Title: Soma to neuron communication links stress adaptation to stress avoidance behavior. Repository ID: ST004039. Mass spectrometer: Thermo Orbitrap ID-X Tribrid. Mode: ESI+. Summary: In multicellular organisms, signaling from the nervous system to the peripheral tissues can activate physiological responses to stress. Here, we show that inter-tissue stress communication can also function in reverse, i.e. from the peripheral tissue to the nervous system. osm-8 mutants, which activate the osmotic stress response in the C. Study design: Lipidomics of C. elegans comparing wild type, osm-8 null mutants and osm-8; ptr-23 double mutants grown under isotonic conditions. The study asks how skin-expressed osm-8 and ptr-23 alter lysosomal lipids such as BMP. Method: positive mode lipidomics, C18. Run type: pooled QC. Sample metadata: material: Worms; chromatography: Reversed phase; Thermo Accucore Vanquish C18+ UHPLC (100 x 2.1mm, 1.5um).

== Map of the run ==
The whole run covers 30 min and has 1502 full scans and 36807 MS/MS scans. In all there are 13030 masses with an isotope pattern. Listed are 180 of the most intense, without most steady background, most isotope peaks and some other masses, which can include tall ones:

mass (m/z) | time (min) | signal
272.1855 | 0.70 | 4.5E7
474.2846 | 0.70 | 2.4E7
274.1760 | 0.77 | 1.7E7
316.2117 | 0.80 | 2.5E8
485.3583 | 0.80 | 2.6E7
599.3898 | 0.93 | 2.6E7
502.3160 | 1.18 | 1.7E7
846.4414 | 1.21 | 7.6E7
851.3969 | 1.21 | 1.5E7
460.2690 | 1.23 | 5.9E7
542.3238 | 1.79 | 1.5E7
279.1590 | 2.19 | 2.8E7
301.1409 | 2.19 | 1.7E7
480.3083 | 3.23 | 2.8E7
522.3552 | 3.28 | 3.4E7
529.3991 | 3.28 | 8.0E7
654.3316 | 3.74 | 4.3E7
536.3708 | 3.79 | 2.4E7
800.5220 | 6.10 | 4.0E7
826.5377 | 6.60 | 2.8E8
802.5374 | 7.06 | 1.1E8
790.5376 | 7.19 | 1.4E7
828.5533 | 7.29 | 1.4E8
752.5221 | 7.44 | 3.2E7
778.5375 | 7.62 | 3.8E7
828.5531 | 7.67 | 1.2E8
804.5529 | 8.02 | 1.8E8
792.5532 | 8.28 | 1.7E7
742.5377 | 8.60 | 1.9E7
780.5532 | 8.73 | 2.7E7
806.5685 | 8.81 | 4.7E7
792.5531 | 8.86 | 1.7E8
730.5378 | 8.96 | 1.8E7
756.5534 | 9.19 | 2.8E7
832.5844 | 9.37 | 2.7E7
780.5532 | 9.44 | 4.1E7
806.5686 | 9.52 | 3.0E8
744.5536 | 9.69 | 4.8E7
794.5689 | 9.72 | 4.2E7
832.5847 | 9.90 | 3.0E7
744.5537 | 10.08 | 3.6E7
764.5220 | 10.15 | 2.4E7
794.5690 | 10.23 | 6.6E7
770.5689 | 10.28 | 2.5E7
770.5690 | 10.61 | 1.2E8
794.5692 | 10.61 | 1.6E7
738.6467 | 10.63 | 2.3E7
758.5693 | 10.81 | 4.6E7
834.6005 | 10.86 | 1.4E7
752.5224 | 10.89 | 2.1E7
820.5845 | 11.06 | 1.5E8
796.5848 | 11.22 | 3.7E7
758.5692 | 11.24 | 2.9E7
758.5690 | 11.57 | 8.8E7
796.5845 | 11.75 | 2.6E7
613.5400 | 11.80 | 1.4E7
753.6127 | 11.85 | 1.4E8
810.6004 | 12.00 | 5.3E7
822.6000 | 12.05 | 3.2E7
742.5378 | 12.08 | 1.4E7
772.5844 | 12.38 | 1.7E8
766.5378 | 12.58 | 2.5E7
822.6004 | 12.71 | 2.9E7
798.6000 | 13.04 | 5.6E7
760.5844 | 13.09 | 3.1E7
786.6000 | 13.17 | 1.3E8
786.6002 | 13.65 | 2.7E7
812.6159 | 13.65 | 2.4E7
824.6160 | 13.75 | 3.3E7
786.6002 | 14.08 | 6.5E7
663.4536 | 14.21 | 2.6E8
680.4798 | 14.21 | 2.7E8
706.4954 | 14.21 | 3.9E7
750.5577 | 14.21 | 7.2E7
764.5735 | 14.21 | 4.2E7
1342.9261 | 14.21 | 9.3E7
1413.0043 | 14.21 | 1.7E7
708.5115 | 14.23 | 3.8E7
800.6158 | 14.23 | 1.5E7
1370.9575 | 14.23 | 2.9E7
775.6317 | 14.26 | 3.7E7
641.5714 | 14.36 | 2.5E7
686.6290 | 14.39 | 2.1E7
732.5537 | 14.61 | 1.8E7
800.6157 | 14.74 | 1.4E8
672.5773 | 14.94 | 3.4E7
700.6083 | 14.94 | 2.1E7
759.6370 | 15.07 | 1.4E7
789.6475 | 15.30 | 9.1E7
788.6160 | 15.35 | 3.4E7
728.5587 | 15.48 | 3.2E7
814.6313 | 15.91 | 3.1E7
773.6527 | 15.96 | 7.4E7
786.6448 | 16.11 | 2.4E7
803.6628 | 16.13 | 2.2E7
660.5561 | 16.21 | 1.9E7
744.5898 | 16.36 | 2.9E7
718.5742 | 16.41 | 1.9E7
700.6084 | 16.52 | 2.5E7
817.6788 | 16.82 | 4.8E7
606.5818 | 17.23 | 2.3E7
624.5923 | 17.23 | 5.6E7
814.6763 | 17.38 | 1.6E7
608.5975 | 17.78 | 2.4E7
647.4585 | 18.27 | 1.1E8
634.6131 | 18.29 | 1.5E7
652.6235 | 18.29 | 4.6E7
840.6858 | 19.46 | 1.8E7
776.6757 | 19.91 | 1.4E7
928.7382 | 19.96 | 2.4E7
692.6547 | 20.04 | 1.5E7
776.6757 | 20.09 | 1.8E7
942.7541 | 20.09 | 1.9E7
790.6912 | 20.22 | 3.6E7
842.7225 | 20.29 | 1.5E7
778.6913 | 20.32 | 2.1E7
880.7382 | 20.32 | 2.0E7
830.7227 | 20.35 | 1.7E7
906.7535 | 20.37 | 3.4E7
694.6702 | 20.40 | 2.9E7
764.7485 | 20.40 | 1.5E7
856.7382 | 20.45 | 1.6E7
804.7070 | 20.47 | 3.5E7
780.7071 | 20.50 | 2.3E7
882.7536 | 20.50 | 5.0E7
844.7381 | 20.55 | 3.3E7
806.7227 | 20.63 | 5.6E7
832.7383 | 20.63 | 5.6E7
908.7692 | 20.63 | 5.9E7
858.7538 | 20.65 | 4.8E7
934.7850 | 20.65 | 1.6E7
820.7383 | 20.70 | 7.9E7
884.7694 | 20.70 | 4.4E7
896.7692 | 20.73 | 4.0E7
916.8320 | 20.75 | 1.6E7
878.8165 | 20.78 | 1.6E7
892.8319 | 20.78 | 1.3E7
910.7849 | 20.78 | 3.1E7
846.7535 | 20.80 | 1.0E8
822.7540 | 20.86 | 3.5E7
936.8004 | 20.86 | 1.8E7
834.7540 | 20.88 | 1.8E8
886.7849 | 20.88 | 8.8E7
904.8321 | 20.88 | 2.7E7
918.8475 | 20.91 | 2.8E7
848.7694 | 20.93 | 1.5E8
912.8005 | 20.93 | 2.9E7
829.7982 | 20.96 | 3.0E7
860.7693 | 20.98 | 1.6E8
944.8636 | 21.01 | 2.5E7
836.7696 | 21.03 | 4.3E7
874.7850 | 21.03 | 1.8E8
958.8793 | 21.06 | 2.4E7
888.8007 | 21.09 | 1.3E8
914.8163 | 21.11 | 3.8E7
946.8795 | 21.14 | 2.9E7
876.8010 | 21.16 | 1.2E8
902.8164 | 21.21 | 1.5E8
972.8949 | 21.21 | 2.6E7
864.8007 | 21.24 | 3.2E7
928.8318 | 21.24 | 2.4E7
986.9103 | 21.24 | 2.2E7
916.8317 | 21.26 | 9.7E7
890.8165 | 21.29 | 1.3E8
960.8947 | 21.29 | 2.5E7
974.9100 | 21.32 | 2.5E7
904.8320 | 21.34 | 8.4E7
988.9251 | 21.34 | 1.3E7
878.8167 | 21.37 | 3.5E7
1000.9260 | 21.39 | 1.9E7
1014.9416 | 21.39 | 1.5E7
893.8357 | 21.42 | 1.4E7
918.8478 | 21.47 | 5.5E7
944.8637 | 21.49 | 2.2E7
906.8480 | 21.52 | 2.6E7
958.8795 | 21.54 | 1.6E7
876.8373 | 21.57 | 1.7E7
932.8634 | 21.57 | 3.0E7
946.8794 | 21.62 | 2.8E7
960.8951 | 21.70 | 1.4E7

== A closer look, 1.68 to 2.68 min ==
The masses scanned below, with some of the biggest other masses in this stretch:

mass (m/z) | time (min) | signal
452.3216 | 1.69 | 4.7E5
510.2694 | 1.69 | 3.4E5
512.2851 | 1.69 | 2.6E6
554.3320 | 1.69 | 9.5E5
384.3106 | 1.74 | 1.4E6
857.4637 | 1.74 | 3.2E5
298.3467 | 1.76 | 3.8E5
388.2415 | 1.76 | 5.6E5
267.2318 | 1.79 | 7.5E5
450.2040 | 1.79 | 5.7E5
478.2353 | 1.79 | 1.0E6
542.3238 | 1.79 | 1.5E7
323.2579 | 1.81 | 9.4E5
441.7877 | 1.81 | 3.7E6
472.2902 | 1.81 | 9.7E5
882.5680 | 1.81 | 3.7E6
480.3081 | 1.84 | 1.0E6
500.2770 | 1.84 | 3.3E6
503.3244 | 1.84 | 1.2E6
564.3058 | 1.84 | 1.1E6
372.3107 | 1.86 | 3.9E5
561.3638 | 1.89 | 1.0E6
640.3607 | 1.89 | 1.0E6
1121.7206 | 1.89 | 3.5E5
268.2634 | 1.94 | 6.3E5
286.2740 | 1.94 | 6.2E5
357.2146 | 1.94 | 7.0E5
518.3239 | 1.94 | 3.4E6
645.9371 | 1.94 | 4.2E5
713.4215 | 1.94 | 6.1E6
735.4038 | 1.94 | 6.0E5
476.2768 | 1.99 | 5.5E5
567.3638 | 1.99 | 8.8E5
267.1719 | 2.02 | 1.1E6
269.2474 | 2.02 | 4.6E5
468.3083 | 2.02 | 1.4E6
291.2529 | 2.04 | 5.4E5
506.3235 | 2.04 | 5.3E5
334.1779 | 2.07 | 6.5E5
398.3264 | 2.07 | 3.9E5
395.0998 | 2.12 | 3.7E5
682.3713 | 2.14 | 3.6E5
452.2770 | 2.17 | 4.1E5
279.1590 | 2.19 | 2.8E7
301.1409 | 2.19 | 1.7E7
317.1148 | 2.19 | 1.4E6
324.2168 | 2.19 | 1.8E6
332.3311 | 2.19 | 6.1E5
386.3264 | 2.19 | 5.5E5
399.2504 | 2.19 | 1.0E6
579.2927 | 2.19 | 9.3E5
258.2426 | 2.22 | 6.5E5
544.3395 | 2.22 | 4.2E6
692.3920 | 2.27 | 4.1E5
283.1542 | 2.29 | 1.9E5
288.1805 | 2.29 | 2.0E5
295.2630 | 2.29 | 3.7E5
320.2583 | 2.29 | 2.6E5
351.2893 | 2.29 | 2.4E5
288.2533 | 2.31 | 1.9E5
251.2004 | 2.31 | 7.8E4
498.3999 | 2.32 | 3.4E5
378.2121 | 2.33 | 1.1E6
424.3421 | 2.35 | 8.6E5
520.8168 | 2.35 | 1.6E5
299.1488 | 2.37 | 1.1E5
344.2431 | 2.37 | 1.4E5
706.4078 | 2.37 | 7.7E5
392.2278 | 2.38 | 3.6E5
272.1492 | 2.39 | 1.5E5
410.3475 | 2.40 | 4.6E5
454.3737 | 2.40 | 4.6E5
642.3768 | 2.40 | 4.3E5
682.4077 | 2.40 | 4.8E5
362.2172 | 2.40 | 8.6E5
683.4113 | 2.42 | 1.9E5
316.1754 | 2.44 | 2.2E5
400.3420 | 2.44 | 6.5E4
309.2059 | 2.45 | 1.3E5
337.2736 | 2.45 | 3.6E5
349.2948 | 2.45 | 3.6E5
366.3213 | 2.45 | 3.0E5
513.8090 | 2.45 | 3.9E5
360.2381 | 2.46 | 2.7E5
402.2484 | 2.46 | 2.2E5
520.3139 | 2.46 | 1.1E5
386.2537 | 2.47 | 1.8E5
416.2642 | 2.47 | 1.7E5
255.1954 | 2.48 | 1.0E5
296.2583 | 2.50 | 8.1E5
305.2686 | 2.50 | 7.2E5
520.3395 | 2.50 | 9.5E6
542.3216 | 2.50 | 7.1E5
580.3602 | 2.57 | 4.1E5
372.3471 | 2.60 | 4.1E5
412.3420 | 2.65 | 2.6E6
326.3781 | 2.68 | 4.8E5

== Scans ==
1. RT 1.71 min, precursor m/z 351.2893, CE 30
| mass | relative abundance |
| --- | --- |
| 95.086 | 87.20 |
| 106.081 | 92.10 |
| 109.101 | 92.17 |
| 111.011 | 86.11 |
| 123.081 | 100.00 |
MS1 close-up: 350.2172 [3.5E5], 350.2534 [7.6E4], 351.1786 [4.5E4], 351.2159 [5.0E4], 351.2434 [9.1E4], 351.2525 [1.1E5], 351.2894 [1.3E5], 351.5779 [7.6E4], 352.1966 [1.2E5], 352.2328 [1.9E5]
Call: Composition C22H39O3+; not identified further. (p = 0.96).
Assigned peaks: 95.086 = C7H11+ | 109.101 = C8H13+ | 123.081 = C8H11O+

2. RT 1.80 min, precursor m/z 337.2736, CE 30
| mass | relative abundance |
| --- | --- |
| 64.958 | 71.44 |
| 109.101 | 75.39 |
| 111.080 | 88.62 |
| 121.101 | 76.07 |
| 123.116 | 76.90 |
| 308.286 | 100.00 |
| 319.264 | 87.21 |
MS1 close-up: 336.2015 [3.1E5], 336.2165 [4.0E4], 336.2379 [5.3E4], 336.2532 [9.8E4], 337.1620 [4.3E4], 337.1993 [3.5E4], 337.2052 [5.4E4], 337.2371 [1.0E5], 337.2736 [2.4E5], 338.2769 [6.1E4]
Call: Best ion formula, uncertain: C21H37O3+. (p = 0.65) The spectrum may be mixed.
Assigned peaks: 109.101 = C8H13+ | 111.080 = C7H11O+ | 121.101 = C9H13+ | 123.116 = C9H15+ | 319.264 = C21H35O2+
Ranked candidates for C21H36O3 [M+H]+: 11-(3,4-dimethyl-5-butylfuran-2-yl)-undecanoic acid, CCCCc1oc(CCCCCCCCCCC(=O)O)c(C)c1C, p=15% | COC(=O)CC(C)(O)CCC=C(C)CCC=C(C)CCC=C(C)C, p=4% | other, p=81%

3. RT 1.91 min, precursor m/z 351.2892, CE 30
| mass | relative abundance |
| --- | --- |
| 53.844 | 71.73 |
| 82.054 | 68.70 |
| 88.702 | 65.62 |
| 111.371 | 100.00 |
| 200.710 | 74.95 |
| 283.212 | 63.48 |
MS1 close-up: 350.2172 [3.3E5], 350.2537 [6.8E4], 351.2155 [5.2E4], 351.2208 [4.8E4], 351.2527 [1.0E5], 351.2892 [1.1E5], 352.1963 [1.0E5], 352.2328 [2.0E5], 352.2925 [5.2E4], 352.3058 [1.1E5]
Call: Best ion formula, uncertain: C22H39O3+. This scan alone may not settle the call. Much of the strong signal is not assigned to this ion. The spectrum may be mixed.

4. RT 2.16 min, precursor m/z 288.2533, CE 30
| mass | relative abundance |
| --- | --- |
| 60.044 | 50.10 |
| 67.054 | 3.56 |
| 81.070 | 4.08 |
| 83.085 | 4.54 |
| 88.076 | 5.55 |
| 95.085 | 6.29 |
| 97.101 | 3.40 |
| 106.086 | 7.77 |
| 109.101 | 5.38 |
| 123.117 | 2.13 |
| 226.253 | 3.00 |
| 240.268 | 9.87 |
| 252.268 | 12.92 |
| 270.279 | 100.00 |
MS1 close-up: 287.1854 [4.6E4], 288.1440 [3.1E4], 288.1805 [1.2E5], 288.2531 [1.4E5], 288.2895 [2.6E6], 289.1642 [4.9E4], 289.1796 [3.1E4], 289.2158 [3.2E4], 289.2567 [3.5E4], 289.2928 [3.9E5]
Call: Composition C16H34NO3+; not identified further. Much of the strong signal is not assigned to this ion. The spectrum may be mixed.

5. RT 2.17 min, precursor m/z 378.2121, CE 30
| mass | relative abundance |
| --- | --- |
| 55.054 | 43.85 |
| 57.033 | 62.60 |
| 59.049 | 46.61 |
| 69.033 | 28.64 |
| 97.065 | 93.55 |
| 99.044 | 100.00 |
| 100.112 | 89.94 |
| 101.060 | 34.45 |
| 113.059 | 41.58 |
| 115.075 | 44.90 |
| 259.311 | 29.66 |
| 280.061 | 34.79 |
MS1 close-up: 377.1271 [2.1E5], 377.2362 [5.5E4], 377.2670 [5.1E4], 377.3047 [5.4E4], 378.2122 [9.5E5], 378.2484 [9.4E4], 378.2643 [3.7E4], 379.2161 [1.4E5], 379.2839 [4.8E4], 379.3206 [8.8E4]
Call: Best ion formula, uncertain: C17H32NO8+. (p = 0.72).
Assigned peaks: 55.054 = C4H7+ | 57.033 = C3H5O+ | 59.049 = C3H7O+ | 69.033 = C4H5O+ | 97.065 = C6H9O+ | 99.044 = C5H7O2+ | 100.112 = C6H14N+ | 101.060 = C5H9O2+ | 113.059 = C6H9O2+ | 115.075 = C6H11O2+

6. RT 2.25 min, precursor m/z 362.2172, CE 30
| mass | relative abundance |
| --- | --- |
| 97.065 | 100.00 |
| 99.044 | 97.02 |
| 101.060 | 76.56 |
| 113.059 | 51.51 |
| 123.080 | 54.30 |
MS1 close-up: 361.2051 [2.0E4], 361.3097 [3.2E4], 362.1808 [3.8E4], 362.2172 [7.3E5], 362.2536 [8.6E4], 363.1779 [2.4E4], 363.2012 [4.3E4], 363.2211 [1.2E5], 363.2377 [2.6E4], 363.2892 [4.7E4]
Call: Composition C17H32NO7+; not identified further. (p = 0.98).
Assigned peaks: 97.065 = C6H9O+ | 99.044 = C5H7O2+ | 101.060 = C5H9O2+ | 113.059 = C6H9O2+ | 123.080 = C8H11O+

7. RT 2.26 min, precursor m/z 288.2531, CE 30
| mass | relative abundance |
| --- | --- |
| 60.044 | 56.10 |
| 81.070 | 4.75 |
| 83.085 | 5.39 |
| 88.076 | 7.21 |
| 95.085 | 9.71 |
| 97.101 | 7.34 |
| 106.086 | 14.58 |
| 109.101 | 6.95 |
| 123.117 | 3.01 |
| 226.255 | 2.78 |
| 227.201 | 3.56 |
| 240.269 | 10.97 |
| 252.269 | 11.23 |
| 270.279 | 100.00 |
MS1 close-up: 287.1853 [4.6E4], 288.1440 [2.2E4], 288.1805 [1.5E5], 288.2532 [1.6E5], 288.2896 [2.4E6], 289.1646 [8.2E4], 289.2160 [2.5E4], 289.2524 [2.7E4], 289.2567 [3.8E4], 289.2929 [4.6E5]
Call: Composition C16H34NO3+; not identified further. Much of the strong signal is not assigned to this ion. The spectrum may be mixed.

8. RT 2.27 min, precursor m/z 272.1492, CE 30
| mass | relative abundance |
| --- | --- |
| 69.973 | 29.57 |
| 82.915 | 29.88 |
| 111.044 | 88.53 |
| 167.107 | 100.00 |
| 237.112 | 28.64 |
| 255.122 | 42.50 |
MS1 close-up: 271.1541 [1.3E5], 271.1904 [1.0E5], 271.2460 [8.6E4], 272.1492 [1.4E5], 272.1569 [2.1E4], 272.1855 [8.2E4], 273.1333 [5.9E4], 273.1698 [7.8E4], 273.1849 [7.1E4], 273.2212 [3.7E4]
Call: C13H22NO5+; most likely C13H18O5 as [M+NH4]+. No structure assigned. (p = 0.91).
Assigned peaks: 111.044 = C6H7O2+ | 167.107 = C10H15O2+ | 237.112 = C13H17O4+ | 255.122 = C13H19O5+

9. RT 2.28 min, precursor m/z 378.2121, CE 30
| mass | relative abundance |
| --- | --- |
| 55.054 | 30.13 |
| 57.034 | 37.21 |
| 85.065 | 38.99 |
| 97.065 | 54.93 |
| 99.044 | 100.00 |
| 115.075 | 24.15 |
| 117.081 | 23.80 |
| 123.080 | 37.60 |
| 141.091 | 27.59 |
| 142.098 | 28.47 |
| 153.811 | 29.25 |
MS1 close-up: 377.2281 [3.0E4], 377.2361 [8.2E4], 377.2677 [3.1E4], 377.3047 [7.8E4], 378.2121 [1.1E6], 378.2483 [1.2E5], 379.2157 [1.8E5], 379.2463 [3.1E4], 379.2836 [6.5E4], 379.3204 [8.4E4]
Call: C17H32NO8+; most likely C17H28O8 as [M+NH4]+. No structure assigned. (p = 0.84).
Assigned peaks: 55.054 = C4H7+ | 57.034 = C3H5O+ | 85.065 = C5H9O+ | 97.065 = C6H9O+ | 99.044 = C5H7O2+ | 115.075 = C6H11O2+ | 123.080 = C8H11O+ | 141.091 = C8H13O2+
Ranked candidates for C17H28O8 [M+NH4]+: C(OCC(COCC1CO1)(COCC1CO1)COCC1CO1)C1CO1, p=27% | CCC(=O)OCC(COC(=O)CC)(COC(=O)CC)COC(=O)CC, p=5% | other, p=68%

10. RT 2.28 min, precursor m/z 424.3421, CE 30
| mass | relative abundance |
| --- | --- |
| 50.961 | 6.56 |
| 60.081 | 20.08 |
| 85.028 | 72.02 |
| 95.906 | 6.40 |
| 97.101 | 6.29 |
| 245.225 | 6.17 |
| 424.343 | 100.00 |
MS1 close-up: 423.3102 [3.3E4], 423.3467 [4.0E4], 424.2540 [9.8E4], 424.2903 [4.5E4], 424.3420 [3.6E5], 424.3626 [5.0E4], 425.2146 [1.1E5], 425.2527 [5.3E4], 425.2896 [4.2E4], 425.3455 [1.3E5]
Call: Composition C25H46NO4+; not identified further. (p = 1.00). Likely class: Fatty Acyls.
Assigned peaks: 60.081 = C3H10N+ | 85.028 = C4H5O2+ | 97.101 = C7H13+ | 245.225 = C18H29+ | 424.343 = precursor

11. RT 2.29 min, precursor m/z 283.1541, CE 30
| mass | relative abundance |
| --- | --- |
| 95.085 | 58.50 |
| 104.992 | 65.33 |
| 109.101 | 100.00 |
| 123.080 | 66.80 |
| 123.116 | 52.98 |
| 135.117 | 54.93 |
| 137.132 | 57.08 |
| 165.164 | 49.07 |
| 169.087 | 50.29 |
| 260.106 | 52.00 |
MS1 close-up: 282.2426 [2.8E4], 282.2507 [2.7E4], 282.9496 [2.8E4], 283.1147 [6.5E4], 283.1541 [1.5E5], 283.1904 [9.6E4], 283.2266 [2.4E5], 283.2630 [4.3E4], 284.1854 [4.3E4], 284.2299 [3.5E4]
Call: Composition C15H23O5+; not identified further. (p = 0.95).
Assigned peaks: 95.085 = C7H11+ | 109.101 = C8H13+ | 123.080 = C8H11O+ | 123.116 = C9H15+ | 135.117 = C10H15+ | 137.132 = C10H17+ | 165.164 = C12H21+

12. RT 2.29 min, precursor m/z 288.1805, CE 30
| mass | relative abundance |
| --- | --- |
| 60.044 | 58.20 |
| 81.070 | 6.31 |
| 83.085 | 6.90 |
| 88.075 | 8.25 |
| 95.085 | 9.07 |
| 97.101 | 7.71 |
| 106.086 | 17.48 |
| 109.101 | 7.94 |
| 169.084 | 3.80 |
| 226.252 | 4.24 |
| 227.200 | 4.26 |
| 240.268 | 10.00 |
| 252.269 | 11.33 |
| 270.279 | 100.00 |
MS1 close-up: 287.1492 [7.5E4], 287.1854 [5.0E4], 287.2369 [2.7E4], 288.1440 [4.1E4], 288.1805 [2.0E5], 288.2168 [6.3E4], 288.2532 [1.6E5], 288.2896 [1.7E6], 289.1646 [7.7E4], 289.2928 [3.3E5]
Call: Best ion formula, uncertain: C14H26NO5+. This scan alone may not settle the call. Much of the strong signal is not assigned to this ion. The spectrum may be mixed.

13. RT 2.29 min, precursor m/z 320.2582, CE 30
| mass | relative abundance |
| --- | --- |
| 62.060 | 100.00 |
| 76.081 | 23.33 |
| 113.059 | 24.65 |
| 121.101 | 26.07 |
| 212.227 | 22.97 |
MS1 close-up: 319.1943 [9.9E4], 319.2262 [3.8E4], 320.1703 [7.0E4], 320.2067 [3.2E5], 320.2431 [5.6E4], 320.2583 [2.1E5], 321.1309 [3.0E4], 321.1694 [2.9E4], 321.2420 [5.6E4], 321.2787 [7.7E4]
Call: A weak lead: NAE 18:4, C20H33NO2, [M+H]+. (p = 0.62) The spectrum may be mixed.
Assigned peaks: 62.060 = C2H8NO+ | 113.059 = C6H9O2+ | 121.101 = C9H13+

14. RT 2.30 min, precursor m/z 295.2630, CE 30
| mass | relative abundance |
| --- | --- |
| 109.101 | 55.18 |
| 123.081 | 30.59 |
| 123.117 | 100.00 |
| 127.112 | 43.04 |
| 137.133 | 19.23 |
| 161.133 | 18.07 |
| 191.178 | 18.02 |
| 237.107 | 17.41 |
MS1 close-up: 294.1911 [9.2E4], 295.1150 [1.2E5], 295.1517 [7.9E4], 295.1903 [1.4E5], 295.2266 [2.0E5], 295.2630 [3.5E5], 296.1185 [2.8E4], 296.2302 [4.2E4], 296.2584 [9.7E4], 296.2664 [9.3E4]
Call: Composition C19H35O2+; not identified further. (p = 0.99).
Assigned peaks: 109.101 = C8H13+ | 123.081 = C8H11O+ | 123.117 = C9H15+ | 127.112 = C8H15O+ | 137.133 = C10H17+ | 161.133 = C12H17+ | 191.178 = C14H23+

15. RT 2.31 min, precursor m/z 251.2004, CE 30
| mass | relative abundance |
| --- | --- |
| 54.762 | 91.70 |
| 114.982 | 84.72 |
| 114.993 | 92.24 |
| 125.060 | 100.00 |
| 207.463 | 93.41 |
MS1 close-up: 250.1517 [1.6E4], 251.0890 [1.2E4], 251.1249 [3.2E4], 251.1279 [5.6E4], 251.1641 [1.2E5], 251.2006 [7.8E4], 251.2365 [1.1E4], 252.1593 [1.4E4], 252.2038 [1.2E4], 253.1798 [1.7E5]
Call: Best ion formula, uncertain: C16H27O2+. Much of the strong signal is not assigned to this ion. The spectrum may be mixed.

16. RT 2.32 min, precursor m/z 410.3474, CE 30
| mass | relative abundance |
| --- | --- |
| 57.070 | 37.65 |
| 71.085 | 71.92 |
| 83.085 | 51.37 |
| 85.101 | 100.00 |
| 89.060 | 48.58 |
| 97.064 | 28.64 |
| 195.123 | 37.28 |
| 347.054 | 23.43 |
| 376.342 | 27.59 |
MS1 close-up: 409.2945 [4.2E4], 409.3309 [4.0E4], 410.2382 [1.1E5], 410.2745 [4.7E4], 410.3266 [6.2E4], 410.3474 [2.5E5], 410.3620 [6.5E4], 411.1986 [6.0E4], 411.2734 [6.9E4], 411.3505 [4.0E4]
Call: C21H48NO6+; most likely C21H44O6 as [M+NH4]+. No structure assigned. (p = 0.94). Likely class: Organooxygen compounds.
Assigned peaks: 57.070 = C4H9+ | 71.085 = C5H11+ | 83.085 = C6H11+ | 85.101 = C6H13+ | 97.064 = C6H9O+
Ranked candidates for C21H44O6 [M+NH4]+: CCCCCCCCCCOCC(C)OCCOCCOCCOCCO (in silico), p=9% | CCCCCCCCCCOCCCOCCOCCOCCOCCO (in silico), p=5% | other, p=86%

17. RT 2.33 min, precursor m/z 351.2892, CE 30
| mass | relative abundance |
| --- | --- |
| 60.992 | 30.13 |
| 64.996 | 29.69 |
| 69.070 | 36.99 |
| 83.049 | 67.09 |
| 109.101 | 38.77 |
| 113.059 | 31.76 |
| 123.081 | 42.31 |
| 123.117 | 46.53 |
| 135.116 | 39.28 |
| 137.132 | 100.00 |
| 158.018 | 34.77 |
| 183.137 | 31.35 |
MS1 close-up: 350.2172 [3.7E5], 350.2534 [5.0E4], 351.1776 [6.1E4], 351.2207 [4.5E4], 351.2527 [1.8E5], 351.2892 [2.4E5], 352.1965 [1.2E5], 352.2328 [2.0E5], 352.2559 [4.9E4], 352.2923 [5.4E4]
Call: Best ion formula, uncertain: C22H39O3+. (p = 0.53) The spectrum may be mixed.
Assigned peaks: 60.992 = CHO3+ | 69.070 = C5H9+ | 83.049 = C5H7O+ | 109.101 = C8H13+ | 113.059 = C6H9O2+ | 123.081 = C8H11O+ | 123.117 = C9H15+ | 135.116 = C10H15+ | 137.132 = C10H17+ | 183.137 = C11H19O2+

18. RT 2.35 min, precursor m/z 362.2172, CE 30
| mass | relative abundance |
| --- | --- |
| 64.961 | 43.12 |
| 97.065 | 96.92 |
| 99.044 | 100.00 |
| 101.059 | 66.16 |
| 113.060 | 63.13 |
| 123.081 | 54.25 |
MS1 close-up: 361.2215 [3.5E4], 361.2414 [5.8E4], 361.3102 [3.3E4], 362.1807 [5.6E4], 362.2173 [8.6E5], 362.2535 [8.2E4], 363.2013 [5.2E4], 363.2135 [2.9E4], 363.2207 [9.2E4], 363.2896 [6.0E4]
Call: Composition C17H32NO7+; not identified further. (p = 0.97).
Assigned peaks: 97.065 = C6H9O+ | 99.044 = C5H7O2+ | 101.059 = C5H9O2+ | 113.060 = C6H9O2+ | 123.081 = C8H11O+

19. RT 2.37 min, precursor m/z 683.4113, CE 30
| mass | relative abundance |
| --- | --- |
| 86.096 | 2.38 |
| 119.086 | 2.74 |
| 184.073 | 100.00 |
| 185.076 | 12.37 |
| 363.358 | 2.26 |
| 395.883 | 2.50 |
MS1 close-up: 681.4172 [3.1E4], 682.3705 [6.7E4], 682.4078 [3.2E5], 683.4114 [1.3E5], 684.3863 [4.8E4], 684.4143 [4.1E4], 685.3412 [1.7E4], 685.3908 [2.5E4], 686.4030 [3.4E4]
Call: Formula candidates: C35H59N2O11+ 0.39. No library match.

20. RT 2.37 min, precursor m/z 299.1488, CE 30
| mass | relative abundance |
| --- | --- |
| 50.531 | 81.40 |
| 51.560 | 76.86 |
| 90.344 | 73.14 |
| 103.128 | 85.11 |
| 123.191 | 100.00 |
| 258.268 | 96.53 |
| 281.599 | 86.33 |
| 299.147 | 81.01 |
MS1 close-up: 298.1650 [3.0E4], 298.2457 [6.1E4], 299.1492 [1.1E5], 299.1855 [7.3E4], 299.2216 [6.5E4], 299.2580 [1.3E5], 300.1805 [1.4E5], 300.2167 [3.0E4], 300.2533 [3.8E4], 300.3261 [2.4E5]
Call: Best ion formula, uncertain: C15H23O6+. This ion alone may not settle the call. Much of the strong signal is not assigned to this ion. The spectrum may be mixed.

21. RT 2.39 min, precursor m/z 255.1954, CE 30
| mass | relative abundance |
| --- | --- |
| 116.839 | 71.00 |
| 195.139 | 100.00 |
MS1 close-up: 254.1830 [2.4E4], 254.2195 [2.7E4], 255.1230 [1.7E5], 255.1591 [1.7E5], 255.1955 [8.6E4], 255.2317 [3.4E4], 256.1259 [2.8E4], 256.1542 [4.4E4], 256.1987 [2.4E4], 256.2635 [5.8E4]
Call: Composition C15H27O3+; not identified further. This scan alone may not settle the call. The spectrum may be mixed.

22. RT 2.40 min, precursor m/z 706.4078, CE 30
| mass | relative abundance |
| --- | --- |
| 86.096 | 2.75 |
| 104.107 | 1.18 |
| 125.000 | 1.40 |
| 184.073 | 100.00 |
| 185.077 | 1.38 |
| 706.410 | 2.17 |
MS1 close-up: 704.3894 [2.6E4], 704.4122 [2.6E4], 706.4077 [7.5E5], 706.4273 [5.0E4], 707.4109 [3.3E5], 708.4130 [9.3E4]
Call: Best ion formula, uncertain: C38H61NO9P+. This ion alone may not settle the call. (p = 0.68).
Assigned peaks: 184.073 = C5H15NO4P+ | 706.410 = precursor

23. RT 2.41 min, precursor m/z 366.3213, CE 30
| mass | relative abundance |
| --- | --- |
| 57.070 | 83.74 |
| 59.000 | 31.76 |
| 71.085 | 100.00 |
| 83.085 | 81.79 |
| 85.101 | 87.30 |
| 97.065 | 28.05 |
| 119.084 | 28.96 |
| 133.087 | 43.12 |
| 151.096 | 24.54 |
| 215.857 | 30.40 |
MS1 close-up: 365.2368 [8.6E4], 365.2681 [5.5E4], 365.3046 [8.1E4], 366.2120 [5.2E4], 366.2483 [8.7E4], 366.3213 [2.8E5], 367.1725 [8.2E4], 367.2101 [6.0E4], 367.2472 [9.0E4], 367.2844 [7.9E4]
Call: Best ion formula, uncertain: C19H44NO5+. (p = 0.66).
Assigned peaks: 57.070 = C4H9+ | 71.085 = C5H11+ | 83.085 = C6H11+ | 85.101 = C6H13+ | 97.065 = C6H9O+ | 151.096 = C6H15O4+

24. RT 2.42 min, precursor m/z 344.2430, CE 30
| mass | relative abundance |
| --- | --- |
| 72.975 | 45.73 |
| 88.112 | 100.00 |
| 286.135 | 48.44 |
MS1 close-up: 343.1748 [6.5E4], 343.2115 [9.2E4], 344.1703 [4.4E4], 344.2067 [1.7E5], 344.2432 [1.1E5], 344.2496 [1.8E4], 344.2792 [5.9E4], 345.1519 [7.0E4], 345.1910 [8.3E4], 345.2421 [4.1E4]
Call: Best ion formula, uncertain: C18H34NO5+. (p = 0.64) The spectrum may be mixed.
Assigned peaks: 88.112 = C5H14N+

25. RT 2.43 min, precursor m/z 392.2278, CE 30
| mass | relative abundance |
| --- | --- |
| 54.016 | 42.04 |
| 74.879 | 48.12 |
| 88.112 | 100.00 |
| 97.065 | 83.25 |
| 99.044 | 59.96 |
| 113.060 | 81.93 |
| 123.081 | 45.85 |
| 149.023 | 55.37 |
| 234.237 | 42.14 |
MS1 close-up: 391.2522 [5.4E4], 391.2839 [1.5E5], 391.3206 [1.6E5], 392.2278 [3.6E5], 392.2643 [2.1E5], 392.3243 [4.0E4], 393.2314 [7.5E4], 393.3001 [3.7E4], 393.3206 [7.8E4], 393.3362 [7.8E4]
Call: Best ion formula, uncertain: C18H34NO8+. This scan alone may not settle the call. (p = 0.73).
Assigned peaks: 88.112 = C5H14N+ | 97.065 = C6H9O+ | 99.044 = C5H7O2+ | 113.060 = C6H9O2+ | 123.081 = C8H11O+ | 149.023 = C8H5O3+

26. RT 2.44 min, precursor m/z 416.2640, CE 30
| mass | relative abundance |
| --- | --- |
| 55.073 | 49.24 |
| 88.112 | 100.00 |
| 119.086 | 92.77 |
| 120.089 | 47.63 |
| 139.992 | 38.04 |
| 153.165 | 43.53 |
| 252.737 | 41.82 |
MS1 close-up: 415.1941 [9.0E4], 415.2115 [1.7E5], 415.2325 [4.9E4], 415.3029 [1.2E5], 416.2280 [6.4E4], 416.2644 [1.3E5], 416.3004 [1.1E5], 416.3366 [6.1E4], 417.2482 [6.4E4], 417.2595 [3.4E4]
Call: Best ion formula, uncertain: C21H38NO7+. The spectrum may be mixed.

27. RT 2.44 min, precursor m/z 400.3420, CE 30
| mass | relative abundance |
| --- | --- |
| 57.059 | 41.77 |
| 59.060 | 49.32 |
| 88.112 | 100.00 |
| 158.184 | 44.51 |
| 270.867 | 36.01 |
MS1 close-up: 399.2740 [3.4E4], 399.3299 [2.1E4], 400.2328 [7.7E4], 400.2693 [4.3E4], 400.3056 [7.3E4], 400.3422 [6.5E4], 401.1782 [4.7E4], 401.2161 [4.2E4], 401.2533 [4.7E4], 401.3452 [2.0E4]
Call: Best ion formula, uncertain: C23H46NO4+. The spectrum may be mixed.

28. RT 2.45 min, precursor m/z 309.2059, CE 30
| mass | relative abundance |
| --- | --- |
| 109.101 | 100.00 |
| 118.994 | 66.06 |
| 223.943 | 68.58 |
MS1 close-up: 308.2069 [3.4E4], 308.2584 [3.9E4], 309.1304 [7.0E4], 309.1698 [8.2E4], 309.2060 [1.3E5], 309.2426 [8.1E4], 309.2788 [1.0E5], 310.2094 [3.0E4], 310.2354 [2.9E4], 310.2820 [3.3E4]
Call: Best ion formula, uncertain: C18H29O4+. This scan alone may not settle the call. The spectrum may be mixed.

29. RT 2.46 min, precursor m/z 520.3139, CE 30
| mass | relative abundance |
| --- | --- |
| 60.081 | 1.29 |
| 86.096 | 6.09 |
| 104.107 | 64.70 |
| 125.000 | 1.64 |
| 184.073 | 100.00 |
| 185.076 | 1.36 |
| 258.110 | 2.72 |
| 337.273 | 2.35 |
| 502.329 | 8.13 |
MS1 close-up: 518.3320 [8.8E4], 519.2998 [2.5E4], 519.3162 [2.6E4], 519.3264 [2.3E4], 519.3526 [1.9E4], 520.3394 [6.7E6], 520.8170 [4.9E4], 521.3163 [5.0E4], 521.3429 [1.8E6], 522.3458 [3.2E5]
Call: Low-mass fragments fit 104.107 C5H14NO+, 86.096 C5H12N+. Possible markers: 104.107 (choline). No formula scored well. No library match. The spectrum may be mixed.

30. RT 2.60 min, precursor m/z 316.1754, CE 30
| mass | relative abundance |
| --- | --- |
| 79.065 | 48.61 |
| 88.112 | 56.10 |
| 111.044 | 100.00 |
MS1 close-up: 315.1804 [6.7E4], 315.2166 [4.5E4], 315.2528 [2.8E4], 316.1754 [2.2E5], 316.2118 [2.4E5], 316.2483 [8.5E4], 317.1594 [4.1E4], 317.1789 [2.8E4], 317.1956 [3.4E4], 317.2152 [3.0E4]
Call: Best ion formula, uncertain: C15H26NO6+. This scan alone may not settle the call. (p = 0.83) The spectrum may be mixed.
Assigned peaks: 88.112 = C5H14N+ | 111.044 = C6H7O2+

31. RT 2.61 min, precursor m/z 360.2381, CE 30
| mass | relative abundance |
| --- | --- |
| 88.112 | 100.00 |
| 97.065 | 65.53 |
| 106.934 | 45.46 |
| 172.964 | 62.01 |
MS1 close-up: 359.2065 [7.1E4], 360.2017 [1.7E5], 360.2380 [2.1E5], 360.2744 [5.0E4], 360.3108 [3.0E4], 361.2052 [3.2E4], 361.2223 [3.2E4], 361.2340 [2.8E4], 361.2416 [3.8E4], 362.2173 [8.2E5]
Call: Best ion formula, uncertain: C18H34NO6+. This scan alone may not settle the call. (p = 0.88) The spectrum may be mixed.
Assigned peaks: 88.112 = C5H14N+ | 97.065 = C6H9O+

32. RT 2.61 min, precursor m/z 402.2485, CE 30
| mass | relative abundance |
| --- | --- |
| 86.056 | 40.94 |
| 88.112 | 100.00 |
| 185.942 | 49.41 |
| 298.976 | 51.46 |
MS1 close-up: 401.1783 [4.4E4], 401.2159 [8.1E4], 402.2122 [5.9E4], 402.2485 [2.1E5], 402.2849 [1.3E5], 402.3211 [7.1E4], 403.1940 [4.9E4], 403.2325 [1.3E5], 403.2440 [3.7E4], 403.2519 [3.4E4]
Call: Best ion formula, uncertain: C20H36NO7+. This scan alone may not settle the call. The spectrum may be mixed.

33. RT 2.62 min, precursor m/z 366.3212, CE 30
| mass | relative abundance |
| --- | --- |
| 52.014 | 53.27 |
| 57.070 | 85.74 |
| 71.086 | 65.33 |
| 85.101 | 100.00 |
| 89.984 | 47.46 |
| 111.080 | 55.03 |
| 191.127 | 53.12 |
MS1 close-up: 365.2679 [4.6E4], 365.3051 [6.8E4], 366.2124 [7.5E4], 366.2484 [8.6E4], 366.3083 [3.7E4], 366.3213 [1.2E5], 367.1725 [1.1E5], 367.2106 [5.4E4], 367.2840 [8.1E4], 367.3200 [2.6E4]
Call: C19H44NO5+; most likely C19H40O5 as [M+NH4]+. No structure assigned. (p = 0.88) The spectrum may be mixed.
Assigned peaks: 57.070 = C4H9+ | 71.086 = C5H11+ | 85.101 = C6H13+ | 111.080 = C7H11O+ | 191.127 = C9H19O4+

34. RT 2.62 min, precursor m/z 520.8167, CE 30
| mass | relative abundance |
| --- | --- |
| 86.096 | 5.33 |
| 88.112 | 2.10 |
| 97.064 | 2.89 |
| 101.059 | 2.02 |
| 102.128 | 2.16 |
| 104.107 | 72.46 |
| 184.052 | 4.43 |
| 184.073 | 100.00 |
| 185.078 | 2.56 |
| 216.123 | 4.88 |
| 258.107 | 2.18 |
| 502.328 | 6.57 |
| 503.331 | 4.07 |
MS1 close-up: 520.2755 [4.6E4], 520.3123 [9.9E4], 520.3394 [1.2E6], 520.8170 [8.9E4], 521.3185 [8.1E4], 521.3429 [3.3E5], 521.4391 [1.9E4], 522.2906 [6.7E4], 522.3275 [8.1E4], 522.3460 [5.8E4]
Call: Low-mass fragments fit 104.107 C5H14NO+, 86.096 C5H12N+. Possible markers: 104.107 (choline). No formula scored well. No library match. The spectrum may be mixed.

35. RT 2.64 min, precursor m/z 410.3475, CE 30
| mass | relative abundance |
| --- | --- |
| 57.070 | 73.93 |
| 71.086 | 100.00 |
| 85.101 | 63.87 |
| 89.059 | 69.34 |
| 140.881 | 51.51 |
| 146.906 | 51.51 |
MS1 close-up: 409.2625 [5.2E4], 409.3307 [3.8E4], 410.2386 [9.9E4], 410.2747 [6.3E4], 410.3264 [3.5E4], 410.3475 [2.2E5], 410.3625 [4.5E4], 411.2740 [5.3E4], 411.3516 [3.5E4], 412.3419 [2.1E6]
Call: C21H48NO6+; most likely C21H44O6 as [M+NH4]+. No structure assigned. (p = 0.73) Likely class: Organooxygen compounds. The spectrum may be mixed.
Assigned peaks: 57.070 = C4H9+ | 71.086 = C5H11+ | 85.101 = C6H13+
Ranked candidates for C21H44O6 [M+NH4]+: 2-[2-[2-[2-(2-undecoxyethoxy)ethoxy]ethoxy]ethoxy]ethanol, CCCCCCCCCCCOCCOCCOCCOCCOCCO, p=30% | CCC(C)CCCCCCCOCCOCCOCCOCCOCCO, p=5% | other, p=65%

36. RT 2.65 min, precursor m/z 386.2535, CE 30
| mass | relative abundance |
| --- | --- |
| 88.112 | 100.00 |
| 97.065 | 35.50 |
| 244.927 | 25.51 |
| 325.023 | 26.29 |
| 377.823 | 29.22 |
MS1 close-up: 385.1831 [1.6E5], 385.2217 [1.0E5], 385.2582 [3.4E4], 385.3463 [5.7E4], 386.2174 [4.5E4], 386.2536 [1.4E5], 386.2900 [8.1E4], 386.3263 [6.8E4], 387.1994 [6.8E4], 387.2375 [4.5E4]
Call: Best ion formula, uncertain: C20H36NO6+. (p = 0.75) The spectrum may be mixed.
Assigned peaks: 88.112 = C5H14N+ | 97.065 = C6H9O+

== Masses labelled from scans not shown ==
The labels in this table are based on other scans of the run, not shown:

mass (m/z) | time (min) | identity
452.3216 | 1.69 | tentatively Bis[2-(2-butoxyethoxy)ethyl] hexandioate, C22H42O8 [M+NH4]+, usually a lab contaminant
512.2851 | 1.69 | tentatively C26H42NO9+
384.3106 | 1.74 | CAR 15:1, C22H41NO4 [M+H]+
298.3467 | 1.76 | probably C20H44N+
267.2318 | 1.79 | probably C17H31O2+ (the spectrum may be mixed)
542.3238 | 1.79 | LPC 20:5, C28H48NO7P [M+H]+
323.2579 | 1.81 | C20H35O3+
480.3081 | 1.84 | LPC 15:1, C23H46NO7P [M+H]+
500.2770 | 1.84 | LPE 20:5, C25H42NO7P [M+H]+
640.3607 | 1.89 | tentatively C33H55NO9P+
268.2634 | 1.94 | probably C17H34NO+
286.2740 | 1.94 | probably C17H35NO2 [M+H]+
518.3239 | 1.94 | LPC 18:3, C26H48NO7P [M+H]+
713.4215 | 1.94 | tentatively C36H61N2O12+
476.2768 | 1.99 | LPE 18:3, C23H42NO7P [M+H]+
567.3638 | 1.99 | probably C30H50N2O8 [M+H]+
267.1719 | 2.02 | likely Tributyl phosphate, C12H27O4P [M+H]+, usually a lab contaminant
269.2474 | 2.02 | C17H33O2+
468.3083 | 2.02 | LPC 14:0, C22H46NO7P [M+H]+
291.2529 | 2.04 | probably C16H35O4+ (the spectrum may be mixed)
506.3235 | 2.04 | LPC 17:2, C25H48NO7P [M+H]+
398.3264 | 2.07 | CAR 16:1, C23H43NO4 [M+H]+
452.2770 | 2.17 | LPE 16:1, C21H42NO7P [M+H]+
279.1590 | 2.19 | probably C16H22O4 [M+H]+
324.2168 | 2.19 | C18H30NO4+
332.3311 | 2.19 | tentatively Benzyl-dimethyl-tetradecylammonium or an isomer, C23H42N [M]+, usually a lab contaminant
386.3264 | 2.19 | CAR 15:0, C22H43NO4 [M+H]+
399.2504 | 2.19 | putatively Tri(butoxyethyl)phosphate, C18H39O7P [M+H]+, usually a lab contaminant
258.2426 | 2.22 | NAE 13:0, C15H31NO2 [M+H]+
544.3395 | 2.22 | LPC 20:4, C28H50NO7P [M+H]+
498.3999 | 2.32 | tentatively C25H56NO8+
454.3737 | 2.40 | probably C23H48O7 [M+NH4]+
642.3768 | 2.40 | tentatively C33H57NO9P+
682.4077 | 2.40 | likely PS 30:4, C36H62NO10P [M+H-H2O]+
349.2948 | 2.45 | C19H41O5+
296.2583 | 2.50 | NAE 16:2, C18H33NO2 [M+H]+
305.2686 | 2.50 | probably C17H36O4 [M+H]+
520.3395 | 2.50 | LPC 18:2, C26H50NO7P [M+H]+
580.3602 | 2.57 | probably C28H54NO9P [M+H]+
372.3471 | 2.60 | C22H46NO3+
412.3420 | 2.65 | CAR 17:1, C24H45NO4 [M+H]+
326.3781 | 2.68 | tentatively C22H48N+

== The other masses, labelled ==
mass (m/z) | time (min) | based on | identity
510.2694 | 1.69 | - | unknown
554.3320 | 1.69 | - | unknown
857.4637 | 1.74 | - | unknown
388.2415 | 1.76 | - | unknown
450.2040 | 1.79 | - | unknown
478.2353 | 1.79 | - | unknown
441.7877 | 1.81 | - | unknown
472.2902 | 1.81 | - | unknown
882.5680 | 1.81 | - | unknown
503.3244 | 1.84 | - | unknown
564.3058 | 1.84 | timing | probably [M+Na]+ of the molecule that gives 542.3238 (LPC 20:5)
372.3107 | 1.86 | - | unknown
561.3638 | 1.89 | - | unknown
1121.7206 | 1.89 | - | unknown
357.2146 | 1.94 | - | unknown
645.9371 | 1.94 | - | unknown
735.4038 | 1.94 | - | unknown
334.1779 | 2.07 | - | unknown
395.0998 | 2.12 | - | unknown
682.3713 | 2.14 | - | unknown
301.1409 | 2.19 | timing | probably [M+Na]+ of the molecule that gives 279.1590 (C16H22O4)
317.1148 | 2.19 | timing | probably [M+K]+ of the molecule that gives 279.1590 (C16H22O4)
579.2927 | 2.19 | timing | probably [2M+Na]+ of the molecule that gives 279.1590 (C16H22O4)
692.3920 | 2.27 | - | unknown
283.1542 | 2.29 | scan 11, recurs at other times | C15H23O5+ (perhaps background, or a peak's tail)
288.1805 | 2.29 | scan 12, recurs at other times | tentatively C14H26NO5+ (the spectrum may be mixed) (perhaps background, or a peak's tail)
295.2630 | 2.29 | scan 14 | C19H35O2+
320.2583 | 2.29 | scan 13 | tentatively NAE 18:4, C20H33NO2 [M+H]+ (the spectrum may be mixed)
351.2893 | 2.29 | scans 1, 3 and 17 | C22H39O3+
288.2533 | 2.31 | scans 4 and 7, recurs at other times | probably C16H34NO3+ (the spectrum may be mixed) (perhaps background, or a peak's tail)
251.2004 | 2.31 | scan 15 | tentatively C16H27O2+ (the spectrum may be mixed)
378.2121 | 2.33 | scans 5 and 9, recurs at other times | probably C17H28O8 [M+NH4]+ (perhaps background, or a peak's tail)
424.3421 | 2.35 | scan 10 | C25H46NO4+
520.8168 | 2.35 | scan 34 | unknown
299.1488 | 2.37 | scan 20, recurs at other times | tentatively C15H23O6+ (the spectrum may be mixed) (perhaps background, or a peak's tail)
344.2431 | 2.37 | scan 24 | tentatively C18H34NO5+ (the spectrum may be mixed)
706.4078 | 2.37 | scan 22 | tentatively C38H61NO9P+
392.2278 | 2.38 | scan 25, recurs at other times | tentatively C18H34NO8+ (perhaps background, or a peak's tail)
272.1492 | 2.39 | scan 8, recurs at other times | probably C13H18O5 [M+NH4]+ (perhaps background, or a peak's tail)
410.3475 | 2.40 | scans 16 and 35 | probably C21H44O6 [M+NH4]+
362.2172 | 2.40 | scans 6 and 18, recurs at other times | C17H32NO7+ (perhaps background, or a peak's tail)
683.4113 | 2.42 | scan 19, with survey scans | probably an isotope peak of 682.4077
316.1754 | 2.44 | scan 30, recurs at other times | tentatively C15H26NO6+ (the spectrum may be mixed) (perhaps background, or a peak's tail)
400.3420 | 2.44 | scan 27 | tentatively C23H46NO4+ (the spectrum may be mixed)
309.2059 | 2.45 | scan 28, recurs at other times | tentatively C18H29O4+ (the spectrum may be mixed) (perhaps background, or a peak's tail)
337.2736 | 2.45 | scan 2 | tentatively C21H37O3+ (the spectrum may be mixed)
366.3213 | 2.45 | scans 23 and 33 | probably C19H40O5 [M+NH4]+ (the spectrum may be mixed)
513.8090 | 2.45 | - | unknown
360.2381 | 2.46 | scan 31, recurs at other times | tentatively C18H34NO6+ (the spectrum may be mixed) (perhaps background, or a peak's tail)
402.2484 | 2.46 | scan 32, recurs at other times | tentatively C20H36NO7+ (the spectrum may be mixed) (perhaps background, or a peak's tail)
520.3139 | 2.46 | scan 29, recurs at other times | unknown (perhaps background, or a peak's tail)
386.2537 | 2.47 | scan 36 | tentatively C20H36NO6+ (the spectrum may be mixed)
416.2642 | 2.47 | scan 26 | tentatively C21H38NO7+ (the spectrum may be mixed)
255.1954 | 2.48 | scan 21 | probably C15H27O3+ (the spectrum may be mixed)
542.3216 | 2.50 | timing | probably [M+Na]+ of the molecule that gives 520.3395 (LPC 18:2)

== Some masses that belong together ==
- At 1.79 min, 2 masses probably come from one molecule, LPC 20:5 (C28H48NO7P): 542.3238 [M+H]+ and 564.3058 [M+Na]+.
- At 2.19 min, 4 masses probably come from one molecule, C16H22O4: 279.1590 [M+H]+, 301.1409 [M+Na]+, 317.1148 [M+K]+ and 579.2927 [2M+Na]+.
- At 2.50 min, 2 masses probably come from one molecule, LPC 18:2 (C26H50NO7P): 520.3395 [M+H]+ and 542.3216 [M+Na]+.